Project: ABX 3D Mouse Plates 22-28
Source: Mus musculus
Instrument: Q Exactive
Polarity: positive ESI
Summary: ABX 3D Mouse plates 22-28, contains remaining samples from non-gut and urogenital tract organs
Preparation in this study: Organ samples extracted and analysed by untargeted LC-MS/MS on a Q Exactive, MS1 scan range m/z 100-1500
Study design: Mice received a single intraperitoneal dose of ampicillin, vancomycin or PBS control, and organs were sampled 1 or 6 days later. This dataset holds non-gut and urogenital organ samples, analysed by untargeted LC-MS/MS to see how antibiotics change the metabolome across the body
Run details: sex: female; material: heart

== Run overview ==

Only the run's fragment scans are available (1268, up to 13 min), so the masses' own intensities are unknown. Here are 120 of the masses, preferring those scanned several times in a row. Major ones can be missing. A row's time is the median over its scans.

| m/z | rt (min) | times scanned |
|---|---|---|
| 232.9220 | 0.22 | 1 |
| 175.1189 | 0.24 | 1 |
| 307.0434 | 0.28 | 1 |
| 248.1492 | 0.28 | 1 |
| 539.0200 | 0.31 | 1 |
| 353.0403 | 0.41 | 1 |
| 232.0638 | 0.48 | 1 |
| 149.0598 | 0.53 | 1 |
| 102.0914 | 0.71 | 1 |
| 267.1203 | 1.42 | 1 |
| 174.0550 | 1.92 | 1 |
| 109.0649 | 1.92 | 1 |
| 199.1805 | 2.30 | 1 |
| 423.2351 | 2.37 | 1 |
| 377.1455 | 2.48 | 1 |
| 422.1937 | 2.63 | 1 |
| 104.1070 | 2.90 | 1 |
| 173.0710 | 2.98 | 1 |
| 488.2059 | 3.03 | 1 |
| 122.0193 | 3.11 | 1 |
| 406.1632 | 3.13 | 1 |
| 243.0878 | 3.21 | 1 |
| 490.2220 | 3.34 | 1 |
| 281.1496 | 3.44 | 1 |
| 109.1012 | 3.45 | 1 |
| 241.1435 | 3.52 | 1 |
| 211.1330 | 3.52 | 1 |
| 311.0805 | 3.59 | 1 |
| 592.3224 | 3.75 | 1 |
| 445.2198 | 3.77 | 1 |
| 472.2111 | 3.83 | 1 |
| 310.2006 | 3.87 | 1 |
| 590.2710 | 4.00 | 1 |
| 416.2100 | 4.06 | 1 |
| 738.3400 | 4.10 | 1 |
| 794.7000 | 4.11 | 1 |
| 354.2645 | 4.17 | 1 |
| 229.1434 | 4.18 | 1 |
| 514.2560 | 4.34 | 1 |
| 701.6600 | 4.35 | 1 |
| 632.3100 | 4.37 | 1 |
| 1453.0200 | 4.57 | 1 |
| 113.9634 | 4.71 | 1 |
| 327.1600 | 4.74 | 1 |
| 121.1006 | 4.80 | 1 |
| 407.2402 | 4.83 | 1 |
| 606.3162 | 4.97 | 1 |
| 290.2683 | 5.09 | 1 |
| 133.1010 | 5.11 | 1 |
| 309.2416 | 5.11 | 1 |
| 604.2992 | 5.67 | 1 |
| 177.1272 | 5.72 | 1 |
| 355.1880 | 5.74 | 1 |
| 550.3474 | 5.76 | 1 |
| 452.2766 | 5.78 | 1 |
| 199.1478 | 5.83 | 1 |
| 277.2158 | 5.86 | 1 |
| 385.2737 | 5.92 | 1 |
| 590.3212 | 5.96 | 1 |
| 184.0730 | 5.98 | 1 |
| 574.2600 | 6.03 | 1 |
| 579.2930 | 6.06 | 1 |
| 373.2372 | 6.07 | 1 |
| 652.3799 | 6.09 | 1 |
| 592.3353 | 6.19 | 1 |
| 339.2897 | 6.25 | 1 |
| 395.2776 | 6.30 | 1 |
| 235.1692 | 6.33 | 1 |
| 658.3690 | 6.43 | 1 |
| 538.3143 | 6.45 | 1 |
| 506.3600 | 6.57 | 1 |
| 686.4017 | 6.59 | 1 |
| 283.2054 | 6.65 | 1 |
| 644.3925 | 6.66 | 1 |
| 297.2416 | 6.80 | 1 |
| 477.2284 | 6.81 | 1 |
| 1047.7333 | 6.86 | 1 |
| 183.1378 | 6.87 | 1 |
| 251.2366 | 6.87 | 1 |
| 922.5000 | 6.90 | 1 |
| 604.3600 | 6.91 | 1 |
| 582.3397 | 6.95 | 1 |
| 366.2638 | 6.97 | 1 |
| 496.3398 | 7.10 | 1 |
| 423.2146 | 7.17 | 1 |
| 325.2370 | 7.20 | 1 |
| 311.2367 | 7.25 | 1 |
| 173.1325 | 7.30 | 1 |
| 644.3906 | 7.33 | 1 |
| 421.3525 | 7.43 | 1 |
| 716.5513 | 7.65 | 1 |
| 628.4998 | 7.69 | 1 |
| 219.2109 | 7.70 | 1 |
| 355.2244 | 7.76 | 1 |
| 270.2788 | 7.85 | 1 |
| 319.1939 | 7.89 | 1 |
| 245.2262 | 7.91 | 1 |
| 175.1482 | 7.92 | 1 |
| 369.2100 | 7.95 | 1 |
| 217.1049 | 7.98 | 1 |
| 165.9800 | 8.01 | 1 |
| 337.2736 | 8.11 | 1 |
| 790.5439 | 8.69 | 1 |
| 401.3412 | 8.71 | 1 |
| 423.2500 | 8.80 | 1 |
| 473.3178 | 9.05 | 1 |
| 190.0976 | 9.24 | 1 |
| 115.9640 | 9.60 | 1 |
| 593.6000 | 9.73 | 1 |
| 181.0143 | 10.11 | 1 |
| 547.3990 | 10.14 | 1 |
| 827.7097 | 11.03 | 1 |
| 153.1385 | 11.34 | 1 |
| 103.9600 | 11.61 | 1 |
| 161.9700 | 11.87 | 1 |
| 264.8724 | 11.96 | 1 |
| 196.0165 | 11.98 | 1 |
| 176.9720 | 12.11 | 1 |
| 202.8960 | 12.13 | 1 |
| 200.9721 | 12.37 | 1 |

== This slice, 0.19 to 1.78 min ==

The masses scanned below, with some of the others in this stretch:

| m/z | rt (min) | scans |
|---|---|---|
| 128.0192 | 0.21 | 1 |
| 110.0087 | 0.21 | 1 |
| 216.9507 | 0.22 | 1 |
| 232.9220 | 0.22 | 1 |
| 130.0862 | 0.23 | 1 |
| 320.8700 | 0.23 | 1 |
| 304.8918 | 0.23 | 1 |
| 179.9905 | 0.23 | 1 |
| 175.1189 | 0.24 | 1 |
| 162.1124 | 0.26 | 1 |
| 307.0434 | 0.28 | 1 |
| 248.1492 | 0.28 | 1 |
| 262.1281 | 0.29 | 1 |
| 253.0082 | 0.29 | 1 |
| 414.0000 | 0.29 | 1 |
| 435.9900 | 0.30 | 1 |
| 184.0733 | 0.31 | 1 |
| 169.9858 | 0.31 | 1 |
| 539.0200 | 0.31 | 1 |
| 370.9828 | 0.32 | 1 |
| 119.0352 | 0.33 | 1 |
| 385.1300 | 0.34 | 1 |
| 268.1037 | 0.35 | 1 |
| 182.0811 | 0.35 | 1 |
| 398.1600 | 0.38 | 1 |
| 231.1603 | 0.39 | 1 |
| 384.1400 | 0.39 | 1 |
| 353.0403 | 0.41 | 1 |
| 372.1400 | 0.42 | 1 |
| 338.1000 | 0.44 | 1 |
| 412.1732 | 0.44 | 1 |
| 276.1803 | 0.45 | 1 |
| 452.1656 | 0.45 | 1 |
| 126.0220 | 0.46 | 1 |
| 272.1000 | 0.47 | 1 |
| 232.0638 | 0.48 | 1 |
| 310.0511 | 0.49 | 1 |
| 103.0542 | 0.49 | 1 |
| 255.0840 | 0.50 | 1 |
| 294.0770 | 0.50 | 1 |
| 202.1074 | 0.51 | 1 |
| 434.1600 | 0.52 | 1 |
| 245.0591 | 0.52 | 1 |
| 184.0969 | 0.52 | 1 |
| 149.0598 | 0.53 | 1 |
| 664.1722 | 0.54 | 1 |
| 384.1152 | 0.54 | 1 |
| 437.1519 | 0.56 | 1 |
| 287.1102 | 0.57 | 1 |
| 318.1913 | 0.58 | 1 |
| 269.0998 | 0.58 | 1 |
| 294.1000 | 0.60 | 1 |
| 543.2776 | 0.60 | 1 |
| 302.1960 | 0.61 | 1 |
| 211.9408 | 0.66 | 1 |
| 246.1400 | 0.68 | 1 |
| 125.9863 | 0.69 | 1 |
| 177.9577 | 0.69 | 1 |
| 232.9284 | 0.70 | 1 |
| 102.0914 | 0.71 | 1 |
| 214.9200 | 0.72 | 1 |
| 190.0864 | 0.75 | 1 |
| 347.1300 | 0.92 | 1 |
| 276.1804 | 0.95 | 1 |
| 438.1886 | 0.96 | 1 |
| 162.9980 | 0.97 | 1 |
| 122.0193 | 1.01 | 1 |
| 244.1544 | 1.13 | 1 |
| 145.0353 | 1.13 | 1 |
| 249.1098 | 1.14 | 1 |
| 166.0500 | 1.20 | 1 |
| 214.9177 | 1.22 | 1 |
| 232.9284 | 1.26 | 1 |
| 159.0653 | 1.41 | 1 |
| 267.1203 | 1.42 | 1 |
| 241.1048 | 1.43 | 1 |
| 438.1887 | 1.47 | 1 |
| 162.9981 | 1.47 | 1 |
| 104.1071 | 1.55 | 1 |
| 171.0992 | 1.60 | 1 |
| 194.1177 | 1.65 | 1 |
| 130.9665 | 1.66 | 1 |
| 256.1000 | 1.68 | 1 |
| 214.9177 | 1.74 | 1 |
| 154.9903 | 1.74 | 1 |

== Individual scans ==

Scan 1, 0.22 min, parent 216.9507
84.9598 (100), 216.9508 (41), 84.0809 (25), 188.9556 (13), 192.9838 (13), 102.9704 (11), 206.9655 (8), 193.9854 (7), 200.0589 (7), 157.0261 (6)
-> Likely inorganic or metal-containing ion.

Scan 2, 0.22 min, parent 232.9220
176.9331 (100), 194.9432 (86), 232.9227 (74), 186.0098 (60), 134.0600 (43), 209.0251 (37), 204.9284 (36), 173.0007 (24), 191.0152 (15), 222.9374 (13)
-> Likely inorganic or metal-containing ion. This scan alone may not settle the call.

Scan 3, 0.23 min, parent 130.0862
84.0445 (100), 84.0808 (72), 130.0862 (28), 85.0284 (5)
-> Tentatively Pipecolic acid, O=C(O)C1CCCCN1 (C6H11NO2, [M+H]+). Class: Carboxylic acids and derivatives.
Ranked candidates for C6H11NO2 [M+H]+:
  70% Pipecolic acid, O=C(O)C1CCCCN1
  30% something else
Assigned peaks:
  84.0445 = C4H6NO+ (C2H6O lost)
  84.0808 = C5H10N+ (CH2O2 lost)
  85.0284 = C4H5O2+ (C2H7N lost)
  130.0862 = C6H12NO2+ (precursor)

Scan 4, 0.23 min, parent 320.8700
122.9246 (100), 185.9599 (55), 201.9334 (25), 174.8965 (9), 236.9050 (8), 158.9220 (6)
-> Likely inorganic or metal-containing ion.

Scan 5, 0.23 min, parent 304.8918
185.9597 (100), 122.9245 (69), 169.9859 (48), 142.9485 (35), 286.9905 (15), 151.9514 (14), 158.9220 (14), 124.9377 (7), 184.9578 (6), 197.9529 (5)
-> Likely inorganic or metal-containing ion.

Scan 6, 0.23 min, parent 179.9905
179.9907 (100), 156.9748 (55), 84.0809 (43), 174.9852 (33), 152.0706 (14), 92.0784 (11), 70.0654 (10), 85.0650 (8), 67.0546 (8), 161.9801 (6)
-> Likely inorganic or metal-containing ion. This scan alone may not settle the call.

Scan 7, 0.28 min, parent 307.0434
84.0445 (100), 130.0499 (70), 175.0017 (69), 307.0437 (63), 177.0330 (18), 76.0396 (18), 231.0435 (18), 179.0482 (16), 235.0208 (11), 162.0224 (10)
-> Precursor loses C5H8O4 to 175.0017. Low-mass fragments fit 130.0499 C5H8NO3+, 84.0445 C4H6NO+, 76.0396 C2H6NO2+. Commonly read as 84.0445 (glutamate or glutamine fragment), though other structures fit. Formula candidates: C8H12N4O7P+ 0.27.

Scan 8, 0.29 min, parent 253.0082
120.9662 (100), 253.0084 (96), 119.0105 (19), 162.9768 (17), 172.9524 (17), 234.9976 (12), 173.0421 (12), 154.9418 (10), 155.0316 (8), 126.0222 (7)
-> Ion formula C5H11NaO8P+; adduct and structure open.

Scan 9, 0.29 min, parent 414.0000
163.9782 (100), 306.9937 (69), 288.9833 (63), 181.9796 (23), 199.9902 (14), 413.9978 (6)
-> Formula candidates: C15H7F3N3O6S+ 0.10.

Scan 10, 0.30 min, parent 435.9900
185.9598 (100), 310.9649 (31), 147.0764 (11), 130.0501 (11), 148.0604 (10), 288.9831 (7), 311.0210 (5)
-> Low-mass fragments fit 147.0764 C5H11N2O3+, 130.0501 C5H8NO3+.

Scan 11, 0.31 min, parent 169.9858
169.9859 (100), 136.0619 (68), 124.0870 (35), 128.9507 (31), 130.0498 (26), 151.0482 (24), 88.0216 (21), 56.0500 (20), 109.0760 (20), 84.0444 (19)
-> Likely inorganic or metal-containing ion. This scan alone may not settle the call.

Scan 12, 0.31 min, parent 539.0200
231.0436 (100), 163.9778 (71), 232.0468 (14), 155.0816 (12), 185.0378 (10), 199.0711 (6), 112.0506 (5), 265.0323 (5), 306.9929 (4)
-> Low-mass fragments fit 155.0816 C7H11N2O2+, 112.0506 C4H6N3O+.

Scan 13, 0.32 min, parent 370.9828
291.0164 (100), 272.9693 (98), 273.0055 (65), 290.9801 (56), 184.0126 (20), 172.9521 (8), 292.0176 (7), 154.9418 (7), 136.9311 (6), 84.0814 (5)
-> Likely inorganic or metal-containing ion. This scan alone may not settle the call.

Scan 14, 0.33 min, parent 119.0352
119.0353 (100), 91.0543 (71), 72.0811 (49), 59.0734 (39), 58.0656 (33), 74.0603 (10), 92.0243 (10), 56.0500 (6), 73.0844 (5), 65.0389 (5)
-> Ion formula C5H3N4+; adduct and structure open. This ion alone may not settle the call.

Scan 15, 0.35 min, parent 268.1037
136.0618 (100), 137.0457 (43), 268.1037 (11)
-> Likely Adenosine, Nc1ncnc2c1ncn2C1OC(CO)C(O)C1O (C10H13N5O4, [M+H]+). Class: Purine nucleosides.
Ranked candidates for C10H13N5O4 [M+H]+:
  83% Adenosine, Nc1ncnc2c1ncn2C1OC(CO)C(O)C1O
  17% something else
Assigned peaks:
  136.0618 = C5H6N5+ protonated adenine
  137.0457 = C5H5N4O+ (C5H9NO3 lost)
  268.1037 = C10H14N5O4+ (precursor)

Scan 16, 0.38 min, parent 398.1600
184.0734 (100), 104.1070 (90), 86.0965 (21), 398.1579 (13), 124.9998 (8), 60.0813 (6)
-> Low-mass fragments fit 104.1070 C5H14NO+, 86.0965 C5H12N+, 60.0813 C3H10N+. Commonly read as 104.1070 (choline), though other structures fit.

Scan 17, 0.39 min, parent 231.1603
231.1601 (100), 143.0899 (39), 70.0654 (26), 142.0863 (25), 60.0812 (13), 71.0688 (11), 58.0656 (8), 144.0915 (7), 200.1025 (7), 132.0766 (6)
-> Low-mass fragments fit 70.0654 C4H8N+, 60.0812 C3H10N+, 58.0656 C3H8N+. Commonly read as 70.0654 (proline immonium), though other structures fit.

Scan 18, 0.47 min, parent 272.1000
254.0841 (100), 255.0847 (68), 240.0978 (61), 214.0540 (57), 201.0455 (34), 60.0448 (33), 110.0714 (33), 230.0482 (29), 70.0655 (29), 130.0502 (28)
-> Low-mass fragments fit 130.0502 C5H8NO3+, 110.0714 C5H8N3+, 70.0655 C4H8N+, 60.0448 C2H6NO+. Commonly read as 110.0714 (histidine immonium), 70.0655 (proline immonium), though other structures fit.

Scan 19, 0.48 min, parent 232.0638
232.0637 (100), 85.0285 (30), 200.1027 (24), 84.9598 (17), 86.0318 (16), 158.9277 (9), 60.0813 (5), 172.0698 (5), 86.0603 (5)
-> Low-mass fragments fit 86.0603 C4H8NO+, 85.0285 C4H5O2+, 60.0813 C3H10N+. Commonly read as 85.0285 (the acylcarnitine marker), though other structures fit.

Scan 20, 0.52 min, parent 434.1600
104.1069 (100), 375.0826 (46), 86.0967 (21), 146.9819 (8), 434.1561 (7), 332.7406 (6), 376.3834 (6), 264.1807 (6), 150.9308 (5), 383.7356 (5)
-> Low-mass fragments fit 104.1069 C5H14NO+, 86.0967 C5H12N+. Commonly read as 104.1069 (choline), 86.0967 (leucine or isoleucine immonium), though other structures fit.

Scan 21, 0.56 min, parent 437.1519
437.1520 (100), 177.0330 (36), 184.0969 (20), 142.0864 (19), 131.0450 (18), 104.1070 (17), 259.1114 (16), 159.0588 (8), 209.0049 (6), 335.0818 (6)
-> Low-mass fragments fit 142.0864 C7H12NO2+, 104.1070 C5H14NO+. Commonly read as 104.1070 (choline), though other structures fit. Formula candidates: C16H29N4O6S2+ 0.11.

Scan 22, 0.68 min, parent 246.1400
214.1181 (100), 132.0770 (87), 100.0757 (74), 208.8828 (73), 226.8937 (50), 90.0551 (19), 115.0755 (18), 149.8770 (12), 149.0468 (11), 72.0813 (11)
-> Not annotated.

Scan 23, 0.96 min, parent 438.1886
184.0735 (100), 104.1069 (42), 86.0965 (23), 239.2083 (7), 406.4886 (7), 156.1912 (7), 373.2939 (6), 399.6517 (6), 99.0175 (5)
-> Low-mass fragments fit 104.1069 C5H14NO+, 86.0965 C5H12N+. Commonly read as 104.1069 (choline), though other structures fit.

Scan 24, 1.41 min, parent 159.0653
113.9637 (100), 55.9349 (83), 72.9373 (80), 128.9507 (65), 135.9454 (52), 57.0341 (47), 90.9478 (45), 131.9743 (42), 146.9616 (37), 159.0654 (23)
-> Ion formula probably C7H11O4+. This scan alone may not settle the call. Much of the strong signal is not assigned to this ion.

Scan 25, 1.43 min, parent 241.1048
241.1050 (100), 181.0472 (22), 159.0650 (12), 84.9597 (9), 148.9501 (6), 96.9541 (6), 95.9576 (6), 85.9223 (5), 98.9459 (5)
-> Ion formula probably C10H18NaO5+. This scan alone may not settle the call.

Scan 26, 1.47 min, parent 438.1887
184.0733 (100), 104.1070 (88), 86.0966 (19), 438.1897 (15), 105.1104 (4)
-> Low-mass fragments fit 104.1070 C5H14NO+, 86.0966 C5H12N+. Commonly read as 104.1070 (choline), though other structures fit. Formula candidates: C18H33NO9P+ 0.37; C23H29NNaO6+ 0.22.

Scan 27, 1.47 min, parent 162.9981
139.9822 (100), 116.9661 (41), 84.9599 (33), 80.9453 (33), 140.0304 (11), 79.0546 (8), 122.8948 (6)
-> Likely inorganic or metal-containing ion.

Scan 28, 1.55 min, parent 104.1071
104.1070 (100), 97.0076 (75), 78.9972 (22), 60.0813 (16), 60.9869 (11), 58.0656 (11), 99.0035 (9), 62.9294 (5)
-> Ion formula C5H14NO+; adduct and structure open.

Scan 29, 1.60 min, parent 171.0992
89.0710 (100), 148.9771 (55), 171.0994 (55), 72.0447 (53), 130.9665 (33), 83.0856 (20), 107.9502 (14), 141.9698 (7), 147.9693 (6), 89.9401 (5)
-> Unassigned.

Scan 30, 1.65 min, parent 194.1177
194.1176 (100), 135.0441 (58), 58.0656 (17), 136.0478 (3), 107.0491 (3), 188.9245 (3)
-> Tentatively (4-carboxyphenyl)methyl-trimethylazanium, C[N+](C)(C)Cc1ccc(C(=O)O)cc1 (C11H16NO2, [M]+).
Ranked candidates for C11H16NO2 [M]+:
  58% (4-carboxyphenyl)methyl-trimethylazanium, C[N+](C)(C)Cc1ccc(C(=O)O)cc1
  6% (3-carboxyphenyl)methyl-trimethylazanium, C[N+](C)(C)Cc1cccc(C(=O)O)c1
  36% something else
Assigned peaks:
  58.0656 = C3H8N+ (C8H8O2 lost)
  107.0491 = C7H7O+ (C4H9NO lost)
  135.0441 = C8H7O2+ (C3H9N lost)
  194.1176 = C11H16NO2+ (precursor)

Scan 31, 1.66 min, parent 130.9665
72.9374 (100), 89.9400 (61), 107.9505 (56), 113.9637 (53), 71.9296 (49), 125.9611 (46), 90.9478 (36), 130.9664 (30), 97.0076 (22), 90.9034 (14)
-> Likely inorganic or metal-containing ion.

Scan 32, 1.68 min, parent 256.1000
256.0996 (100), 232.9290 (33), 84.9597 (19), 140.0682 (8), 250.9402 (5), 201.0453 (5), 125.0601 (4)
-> Ion formula probably C12H18NO3S+. This ion alone may not settle the call.

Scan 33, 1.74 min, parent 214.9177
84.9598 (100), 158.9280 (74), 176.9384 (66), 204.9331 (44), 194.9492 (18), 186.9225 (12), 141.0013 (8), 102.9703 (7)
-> Likely inorganic or metal-containing ion.

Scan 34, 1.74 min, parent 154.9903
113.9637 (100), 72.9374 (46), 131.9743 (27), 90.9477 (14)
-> Likely inorganic or metal-containing ion.

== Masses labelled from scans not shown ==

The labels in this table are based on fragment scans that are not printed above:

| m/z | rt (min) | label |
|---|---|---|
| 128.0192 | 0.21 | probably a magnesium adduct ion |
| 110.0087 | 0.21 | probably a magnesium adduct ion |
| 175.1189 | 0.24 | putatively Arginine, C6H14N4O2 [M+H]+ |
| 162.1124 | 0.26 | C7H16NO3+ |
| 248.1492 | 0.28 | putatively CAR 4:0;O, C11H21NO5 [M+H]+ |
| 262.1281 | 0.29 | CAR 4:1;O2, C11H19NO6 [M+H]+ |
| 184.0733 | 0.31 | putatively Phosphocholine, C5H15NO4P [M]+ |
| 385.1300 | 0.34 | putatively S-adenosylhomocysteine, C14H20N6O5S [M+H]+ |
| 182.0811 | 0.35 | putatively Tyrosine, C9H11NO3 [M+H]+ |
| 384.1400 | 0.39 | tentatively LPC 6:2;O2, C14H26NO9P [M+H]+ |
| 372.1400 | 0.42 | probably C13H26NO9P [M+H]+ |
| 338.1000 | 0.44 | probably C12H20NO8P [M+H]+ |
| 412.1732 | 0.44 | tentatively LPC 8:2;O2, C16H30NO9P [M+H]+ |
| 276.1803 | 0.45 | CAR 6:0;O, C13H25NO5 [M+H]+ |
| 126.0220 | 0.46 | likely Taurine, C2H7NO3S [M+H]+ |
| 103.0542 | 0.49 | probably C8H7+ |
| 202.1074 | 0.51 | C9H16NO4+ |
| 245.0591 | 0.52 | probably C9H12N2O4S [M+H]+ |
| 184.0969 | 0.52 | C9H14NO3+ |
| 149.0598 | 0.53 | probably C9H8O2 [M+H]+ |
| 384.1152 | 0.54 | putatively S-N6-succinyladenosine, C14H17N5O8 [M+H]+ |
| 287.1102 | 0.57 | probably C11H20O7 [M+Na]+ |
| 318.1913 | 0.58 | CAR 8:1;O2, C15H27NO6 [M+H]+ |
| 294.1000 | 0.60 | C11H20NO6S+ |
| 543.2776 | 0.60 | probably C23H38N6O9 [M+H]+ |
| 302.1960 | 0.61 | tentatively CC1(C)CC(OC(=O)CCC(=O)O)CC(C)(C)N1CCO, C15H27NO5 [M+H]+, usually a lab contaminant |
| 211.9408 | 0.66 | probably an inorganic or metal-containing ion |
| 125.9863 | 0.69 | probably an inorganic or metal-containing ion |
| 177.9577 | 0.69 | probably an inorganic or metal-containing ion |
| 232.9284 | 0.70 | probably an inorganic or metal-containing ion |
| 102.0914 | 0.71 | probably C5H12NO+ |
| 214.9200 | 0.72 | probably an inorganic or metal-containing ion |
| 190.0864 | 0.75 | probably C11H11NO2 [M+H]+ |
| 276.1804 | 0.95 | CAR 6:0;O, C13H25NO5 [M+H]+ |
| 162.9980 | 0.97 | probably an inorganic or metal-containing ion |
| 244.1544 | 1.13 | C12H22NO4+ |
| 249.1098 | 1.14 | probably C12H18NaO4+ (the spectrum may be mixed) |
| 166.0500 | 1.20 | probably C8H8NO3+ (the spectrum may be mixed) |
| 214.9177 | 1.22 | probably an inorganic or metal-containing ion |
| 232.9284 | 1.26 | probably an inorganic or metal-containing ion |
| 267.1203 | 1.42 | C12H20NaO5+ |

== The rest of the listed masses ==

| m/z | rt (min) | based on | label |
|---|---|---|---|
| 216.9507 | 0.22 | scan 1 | probably an inorganic or metal-containing ion |
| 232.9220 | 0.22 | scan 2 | probably an inorganic or metal-containing ion |
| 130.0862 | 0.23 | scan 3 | tentatively Pipecolic acid, C6H11NO2 [M+H]+ |
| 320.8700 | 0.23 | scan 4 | probably an inorganic or metal-containing ion |
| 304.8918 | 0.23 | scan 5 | probably an inorganic or metal-containing ion |
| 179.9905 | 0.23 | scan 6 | probably an inorganic or metal-containing ion |
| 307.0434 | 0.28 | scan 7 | no label |
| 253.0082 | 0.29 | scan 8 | probably C5H11NaO8P+ |
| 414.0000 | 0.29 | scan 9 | no label |
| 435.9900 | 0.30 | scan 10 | no label |
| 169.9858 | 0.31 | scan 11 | probably an inorganic or metal-containing ion |
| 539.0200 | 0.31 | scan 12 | no label |
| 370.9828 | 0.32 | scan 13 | probably an inorganic or metal-containing ion |
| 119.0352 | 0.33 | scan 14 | probably C5H3N4+ |
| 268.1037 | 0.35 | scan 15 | likely Adenosine, C10H13N5O4 [M+H]+ |
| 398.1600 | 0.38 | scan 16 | no label |
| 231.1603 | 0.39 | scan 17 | no label |
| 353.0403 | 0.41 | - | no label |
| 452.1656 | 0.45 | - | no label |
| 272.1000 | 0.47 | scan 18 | no label |
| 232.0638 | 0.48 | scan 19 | no label |
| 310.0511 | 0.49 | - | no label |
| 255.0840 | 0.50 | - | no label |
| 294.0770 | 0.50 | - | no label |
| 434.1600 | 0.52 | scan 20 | no label |
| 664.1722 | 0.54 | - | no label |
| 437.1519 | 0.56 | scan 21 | no label |
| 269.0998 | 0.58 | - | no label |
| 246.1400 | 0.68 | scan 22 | no label |
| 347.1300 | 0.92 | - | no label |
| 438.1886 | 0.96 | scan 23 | no label |
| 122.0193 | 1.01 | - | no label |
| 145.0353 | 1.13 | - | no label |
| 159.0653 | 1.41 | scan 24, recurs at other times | tentatively C7H11O4+ (the spectrum may be mixed) (perhaps background, or a peak's tail) |
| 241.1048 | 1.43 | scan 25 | tentatively C10H18NaO5+ |
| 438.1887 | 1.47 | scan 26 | no label |
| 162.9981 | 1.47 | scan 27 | probably an inorganic or metal-containing ion |
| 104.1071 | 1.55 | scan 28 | probably C5H14NO+ |
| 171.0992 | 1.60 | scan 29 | no label |
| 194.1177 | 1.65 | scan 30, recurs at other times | tentatively (4-carboxyphenyl)methyl-trimethylazanium, C11H16NO2 [M]+, usually a lab contaminant (perhaps background, or a peak's tail) |
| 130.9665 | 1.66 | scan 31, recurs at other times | probably an inorganic or metal-containing ion (perhaps background, or a peak's tail) |
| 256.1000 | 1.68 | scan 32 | tentatively C12H18NO3S+ |
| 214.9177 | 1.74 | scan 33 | probably an inorganic or metal-containing ion |
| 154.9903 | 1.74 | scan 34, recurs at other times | probably an inorganic or metal-containing ion (perhaps background, or a peak's tail) |